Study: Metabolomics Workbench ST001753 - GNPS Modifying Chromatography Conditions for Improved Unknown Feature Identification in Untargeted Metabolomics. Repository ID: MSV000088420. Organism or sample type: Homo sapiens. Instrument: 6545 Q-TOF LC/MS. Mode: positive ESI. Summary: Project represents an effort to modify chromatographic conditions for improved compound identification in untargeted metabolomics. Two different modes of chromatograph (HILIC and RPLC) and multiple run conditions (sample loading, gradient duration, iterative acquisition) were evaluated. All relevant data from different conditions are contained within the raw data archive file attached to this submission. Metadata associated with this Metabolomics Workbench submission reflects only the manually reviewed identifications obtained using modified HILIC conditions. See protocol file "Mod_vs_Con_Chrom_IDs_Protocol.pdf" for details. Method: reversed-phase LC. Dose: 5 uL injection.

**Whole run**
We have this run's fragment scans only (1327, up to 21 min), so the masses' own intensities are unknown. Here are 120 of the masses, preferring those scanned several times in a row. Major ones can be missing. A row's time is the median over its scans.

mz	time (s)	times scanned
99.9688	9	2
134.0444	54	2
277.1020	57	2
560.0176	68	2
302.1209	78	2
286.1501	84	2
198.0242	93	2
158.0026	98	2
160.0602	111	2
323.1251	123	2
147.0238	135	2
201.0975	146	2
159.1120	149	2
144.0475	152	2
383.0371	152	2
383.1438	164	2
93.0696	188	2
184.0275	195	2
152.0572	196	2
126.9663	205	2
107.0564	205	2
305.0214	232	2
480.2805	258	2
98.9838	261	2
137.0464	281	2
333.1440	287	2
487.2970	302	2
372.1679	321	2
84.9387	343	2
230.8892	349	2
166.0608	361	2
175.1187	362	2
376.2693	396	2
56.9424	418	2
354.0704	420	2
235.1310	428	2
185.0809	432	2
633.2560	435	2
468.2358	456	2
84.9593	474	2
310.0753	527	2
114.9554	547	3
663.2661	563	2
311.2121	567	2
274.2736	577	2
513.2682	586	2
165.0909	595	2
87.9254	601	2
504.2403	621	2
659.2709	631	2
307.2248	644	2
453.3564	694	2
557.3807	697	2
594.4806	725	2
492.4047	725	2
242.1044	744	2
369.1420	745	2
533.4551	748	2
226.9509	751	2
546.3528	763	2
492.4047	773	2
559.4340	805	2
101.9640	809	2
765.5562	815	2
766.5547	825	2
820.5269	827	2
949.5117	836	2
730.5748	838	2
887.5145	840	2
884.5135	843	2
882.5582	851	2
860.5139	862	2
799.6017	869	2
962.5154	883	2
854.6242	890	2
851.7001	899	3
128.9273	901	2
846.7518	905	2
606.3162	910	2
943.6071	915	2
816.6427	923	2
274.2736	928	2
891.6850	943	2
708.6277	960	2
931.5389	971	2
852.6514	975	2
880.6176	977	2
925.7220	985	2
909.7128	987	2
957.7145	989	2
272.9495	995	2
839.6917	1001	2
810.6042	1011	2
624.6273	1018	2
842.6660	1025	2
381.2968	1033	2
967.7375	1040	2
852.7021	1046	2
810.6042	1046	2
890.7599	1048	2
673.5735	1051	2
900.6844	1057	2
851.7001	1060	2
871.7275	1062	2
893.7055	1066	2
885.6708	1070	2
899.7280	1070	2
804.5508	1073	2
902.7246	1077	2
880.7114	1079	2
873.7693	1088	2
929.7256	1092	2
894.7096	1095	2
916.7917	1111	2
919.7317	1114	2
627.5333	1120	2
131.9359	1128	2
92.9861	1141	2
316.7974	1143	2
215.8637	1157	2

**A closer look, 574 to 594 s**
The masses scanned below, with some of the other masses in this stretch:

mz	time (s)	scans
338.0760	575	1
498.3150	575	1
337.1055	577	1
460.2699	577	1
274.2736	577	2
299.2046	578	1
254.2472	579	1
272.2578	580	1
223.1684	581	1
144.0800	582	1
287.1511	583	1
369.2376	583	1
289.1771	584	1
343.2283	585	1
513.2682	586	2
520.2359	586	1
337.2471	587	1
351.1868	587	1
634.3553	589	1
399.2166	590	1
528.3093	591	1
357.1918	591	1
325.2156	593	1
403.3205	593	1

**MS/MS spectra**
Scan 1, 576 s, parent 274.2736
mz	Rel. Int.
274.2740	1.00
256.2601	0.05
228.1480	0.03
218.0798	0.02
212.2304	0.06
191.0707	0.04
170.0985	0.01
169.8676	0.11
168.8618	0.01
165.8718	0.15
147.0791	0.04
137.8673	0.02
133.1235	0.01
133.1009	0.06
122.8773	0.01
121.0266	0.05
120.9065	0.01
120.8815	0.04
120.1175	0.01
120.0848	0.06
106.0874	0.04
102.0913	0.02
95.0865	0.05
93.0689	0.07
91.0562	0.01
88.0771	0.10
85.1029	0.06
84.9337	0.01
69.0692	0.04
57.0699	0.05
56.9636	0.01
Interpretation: Best ion formula, uncertain: C16H36NO2+.

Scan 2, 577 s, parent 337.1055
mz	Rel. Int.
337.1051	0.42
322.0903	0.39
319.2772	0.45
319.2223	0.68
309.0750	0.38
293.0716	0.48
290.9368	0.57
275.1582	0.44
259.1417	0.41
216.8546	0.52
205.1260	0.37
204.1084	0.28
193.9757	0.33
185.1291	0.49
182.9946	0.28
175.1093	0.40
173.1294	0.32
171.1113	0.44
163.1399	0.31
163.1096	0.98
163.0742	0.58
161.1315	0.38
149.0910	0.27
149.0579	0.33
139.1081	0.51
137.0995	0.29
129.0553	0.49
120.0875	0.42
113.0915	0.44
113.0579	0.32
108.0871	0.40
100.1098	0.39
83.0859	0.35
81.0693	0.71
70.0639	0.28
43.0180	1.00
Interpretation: Precursor loses C2H4 to 309.0750. Small ions: 149.0910 C5H13N2O3+, 83.0859 C6H11+, 81.0693 C6H9+, 70.0639 C4H8N+, 43.0180 C2H3O+. Often a marker: 70.0639 (proline immonium); isomers are possible. No confident formula. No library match.

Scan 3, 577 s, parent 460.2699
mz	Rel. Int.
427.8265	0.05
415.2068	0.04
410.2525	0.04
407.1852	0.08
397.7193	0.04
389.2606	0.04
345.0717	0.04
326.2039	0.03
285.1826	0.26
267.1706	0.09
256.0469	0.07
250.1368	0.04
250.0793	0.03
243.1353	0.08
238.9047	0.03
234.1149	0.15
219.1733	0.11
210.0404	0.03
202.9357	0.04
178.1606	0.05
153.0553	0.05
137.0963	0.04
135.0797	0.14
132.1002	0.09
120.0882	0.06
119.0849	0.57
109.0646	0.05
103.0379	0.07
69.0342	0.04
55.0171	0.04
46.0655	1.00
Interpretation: Small ions: 119.0849 C9H11+, 103.0379 C4H7O3+, 46.0655 C2H8N+. No confident formula. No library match.

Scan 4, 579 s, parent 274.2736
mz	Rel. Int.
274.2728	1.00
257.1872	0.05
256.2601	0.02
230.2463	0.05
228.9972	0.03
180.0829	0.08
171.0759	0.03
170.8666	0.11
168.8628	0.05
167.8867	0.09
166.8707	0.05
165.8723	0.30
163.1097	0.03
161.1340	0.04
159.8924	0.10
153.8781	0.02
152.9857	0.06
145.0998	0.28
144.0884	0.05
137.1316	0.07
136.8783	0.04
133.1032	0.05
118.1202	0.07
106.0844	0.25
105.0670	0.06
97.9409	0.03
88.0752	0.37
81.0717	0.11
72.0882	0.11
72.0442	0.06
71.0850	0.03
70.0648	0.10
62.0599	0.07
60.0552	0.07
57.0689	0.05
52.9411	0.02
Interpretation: Best ion formula, uncertain: C16H36NO2+.

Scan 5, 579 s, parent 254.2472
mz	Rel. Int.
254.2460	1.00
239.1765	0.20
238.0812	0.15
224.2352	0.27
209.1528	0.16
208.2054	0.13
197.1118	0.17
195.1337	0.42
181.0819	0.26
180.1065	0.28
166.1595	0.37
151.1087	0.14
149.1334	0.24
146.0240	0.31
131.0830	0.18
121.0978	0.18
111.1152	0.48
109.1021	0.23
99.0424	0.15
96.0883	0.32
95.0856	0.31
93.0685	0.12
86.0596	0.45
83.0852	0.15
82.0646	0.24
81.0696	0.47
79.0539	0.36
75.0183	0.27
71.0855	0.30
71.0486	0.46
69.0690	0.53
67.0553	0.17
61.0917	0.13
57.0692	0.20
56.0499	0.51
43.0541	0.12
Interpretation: Ion formula C16H32NO+; adduct and structure open.
Assigned peaks: 43.0541 = C3H7+; 56.0499 = C3H6N+ loss of C13H26O; 57.0692 = C4H9+ loss of C12H23NO; 67.0553 = C5H7+ loss of C11H25NO; 69.0690 = C5H9+ loss of C11H23NO; 71.0486 = C4H7O+ loss of C12H25N; 71.0855 = C5H11+ loss of C11H21NO; 79.0539 = C6H7+; 81.0696 = C6H9+ loss of C10H23NO; 82.0646 = C5H8N+ loss of C11H24O; 83.0852 = C6H11+ loss of C10H21NO; 86.0596 = C4H8NO+ loss of C12H24; 93.0685 = C7H9+; 95.0856 = C7H11+ loss of C9H21NO; 109.1021 = C8H13+ loss of C8H19NO; 166.1595 = C11H20N+ loss of C5H12O; 208.2054 = C14H26N+ loss of C2H6O; 254.2460 = C16H32NO+ precursor

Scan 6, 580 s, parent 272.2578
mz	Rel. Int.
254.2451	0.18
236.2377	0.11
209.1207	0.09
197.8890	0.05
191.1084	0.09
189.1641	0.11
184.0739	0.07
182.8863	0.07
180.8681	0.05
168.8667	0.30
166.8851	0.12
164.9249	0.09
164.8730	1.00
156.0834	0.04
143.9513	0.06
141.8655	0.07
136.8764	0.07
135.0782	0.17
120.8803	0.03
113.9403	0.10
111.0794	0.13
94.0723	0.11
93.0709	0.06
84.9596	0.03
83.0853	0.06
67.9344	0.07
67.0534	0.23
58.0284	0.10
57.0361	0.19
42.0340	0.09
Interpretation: Best ion formula, uncertain: C16H34NO2+. Some main peaks are unassigned, so the spectrum may be mixed.

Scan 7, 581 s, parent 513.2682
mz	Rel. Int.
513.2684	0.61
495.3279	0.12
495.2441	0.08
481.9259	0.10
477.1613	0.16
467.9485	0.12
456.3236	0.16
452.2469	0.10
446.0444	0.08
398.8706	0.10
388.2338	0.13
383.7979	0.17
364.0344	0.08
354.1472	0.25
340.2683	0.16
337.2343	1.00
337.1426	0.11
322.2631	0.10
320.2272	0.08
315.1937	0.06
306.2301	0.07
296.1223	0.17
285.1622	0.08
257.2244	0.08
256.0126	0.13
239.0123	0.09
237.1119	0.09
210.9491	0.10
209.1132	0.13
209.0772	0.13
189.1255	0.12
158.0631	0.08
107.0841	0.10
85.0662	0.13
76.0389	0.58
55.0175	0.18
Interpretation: Precursor loses C6H8O6 to 337.2343. Small ions: 76.0389 C2H6NO2+, 55.0175 C3H3O+. No confident formula. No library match.

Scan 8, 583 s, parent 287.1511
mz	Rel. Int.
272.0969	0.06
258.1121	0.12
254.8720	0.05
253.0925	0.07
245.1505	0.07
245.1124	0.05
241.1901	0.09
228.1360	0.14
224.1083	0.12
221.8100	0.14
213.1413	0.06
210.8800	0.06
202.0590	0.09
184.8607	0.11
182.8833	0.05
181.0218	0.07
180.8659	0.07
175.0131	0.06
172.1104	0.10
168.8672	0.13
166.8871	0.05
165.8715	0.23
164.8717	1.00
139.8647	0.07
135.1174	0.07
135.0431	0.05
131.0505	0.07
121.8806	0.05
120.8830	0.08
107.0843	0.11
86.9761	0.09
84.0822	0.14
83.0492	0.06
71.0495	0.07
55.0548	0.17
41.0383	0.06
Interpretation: Small ions: 135.1174 C10H15+, 55.0548 C4H7+, 41.0383 C3H5+. No confident formula. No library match.

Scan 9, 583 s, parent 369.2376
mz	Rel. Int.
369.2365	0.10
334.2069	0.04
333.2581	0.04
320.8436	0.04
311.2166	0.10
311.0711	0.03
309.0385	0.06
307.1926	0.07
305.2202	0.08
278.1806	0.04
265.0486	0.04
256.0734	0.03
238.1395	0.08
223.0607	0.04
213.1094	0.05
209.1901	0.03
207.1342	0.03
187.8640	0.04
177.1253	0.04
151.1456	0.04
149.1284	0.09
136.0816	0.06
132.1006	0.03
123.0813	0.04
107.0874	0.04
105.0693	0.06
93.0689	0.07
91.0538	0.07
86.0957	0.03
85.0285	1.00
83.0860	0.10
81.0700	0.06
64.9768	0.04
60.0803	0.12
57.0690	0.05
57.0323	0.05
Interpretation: Ion C19H33N2O5+, likely [M+H]+ of C19H32N2O5; structure open.
Assigned peaks: 57.0323 = C3H5O+; 57.0690 = C4H9+; 60.0803 = C3H10N+; 81.0700 = C6H9+; 83.0860 = C6H11+; 85.0285 = C4H5O2+; 91.0538 = C7H7+; 93.0689 = C7H9+; 105.0693 = C8H9+; 149.1284 = C6H17N2O2+; 305.2202 = C18H29N2O2+ loss of CH2O2 + H2O; 369.2365 = C19H33N2O5+ precursor

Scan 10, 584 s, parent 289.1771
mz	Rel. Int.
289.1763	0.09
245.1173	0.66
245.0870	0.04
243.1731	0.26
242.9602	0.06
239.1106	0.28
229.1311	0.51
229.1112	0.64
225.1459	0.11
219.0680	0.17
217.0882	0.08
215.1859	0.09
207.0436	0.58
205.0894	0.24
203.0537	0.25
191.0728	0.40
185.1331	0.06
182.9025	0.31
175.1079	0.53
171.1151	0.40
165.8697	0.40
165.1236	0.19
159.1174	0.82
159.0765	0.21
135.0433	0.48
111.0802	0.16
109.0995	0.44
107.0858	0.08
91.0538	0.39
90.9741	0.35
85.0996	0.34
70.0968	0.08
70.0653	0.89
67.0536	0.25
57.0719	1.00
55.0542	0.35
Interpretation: Small ions: 107.0858 C8H11+, 91.0538 C7H7+, 70.0653 C4H8N+, 67.0536 C5H7+, 55.0542 C4H7+. Often a marker: 91.0538 (benzyl or tropylium), 70.0653 (proline immonium); isomers are possible. No confident formula. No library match.

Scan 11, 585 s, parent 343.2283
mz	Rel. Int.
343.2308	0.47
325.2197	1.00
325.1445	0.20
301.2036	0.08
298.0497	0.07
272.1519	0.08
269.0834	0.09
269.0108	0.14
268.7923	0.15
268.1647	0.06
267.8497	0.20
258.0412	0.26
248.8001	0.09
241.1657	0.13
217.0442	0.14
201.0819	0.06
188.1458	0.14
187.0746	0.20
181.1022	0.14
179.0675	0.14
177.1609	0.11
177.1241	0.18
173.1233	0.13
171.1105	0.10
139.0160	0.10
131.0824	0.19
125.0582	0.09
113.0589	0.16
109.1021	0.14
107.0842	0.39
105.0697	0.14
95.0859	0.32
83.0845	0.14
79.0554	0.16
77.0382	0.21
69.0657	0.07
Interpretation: Best ion formula, uncertain: C22H31O3+.

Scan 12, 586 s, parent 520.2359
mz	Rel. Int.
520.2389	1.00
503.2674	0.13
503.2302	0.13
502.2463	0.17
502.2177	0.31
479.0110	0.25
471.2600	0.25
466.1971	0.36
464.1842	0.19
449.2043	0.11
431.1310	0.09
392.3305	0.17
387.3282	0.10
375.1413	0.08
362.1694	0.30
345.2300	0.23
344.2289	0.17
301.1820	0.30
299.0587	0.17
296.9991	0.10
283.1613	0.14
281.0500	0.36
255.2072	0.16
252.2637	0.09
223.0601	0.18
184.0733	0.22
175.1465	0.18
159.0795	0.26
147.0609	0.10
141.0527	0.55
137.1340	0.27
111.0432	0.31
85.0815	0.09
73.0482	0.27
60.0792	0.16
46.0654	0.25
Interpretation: Small ions: 46.0654 C2H8N+. No confident formula. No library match.

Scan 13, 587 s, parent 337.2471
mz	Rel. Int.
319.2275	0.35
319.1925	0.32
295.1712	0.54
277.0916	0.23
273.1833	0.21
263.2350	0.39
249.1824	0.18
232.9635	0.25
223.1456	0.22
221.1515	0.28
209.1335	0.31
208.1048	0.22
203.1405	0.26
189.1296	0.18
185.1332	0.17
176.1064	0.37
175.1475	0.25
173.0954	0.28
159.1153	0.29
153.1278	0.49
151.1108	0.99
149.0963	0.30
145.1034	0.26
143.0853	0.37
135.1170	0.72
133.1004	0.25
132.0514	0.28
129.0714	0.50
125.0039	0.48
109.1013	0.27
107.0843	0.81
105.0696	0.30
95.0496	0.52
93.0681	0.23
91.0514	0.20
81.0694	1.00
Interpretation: Small ions: 153.1278 C10H17O+, 135.1170 C10H15+, 109.1013 C8H13+, 105.0696 C8H9+, 95.0496 C6H7O+, 81.0694 C6H9+. Tentative formulas, best first: C19H33N2O3+, score 0.12. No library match.

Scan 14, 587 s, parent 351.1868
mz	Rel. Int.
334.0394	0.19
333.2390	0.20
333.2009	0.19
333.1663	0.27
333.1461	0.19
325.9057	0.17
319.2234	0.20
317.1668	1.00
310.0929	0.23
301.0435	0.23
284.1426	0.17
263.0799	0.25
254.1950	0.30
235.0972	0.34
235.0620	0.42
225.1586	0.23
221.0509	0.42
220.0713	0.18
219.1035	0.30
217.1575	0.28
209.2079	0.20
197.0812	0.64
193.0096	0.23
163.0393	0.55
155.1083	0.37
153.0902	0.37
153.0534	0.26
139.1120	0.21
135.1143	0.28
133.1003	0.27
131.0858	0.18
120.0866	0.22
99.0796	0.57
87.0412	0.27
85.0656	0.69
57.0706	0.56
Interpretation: Small ions: 131.0858 C10H11+, 85.0656 C5H9O+, 57.0706 C4H9+. No confident formula. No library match.

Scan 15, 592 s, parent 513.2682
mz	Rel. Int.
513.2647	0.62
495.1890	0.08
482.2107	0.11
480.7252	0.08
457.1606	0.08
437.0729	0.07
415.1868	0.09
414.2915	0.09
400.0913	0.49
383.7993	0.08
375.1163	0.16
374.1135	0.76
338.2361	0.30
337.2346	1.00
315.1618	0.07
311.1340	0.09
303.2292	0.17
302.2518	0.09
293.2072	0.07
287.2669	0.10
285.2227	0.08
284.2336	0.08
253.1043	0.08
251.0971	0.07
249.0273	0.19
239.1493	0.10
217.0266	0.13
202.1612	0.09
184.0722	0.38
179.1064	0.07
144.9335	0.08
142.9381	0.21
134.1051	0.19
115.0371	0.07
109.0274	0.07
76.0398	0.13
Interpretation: Precursor loses C6H8O6 to 337.2346. Small ions: 76.0398 C2H6NO2+. No confident formula. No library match.

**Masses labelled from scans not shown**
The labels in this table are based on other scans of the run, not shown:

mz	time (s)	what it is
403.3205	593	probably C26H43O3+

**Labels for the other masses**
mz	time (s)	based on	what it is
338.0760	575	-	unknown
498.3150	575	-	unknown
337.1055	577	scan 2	unknown
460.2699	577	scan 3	unknown
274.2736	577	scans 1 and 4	tentatively C16H36NO2+
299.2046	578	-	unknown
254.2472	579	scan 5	C16H32NO+
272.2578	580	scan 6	tentatively C16H34NO2+ (the spectrum may be mixed)
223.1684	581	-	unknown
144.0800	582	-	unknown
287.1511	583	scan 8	unknown
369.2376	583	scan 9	probably C19H32N2O5 [M+H]+
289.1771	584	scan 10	unknown
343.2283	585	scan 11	tentatively C22H31O3+
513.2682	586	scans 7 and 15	unknown
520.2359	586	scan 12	unknown
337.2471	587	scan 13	unknown
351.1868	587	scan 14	unknown
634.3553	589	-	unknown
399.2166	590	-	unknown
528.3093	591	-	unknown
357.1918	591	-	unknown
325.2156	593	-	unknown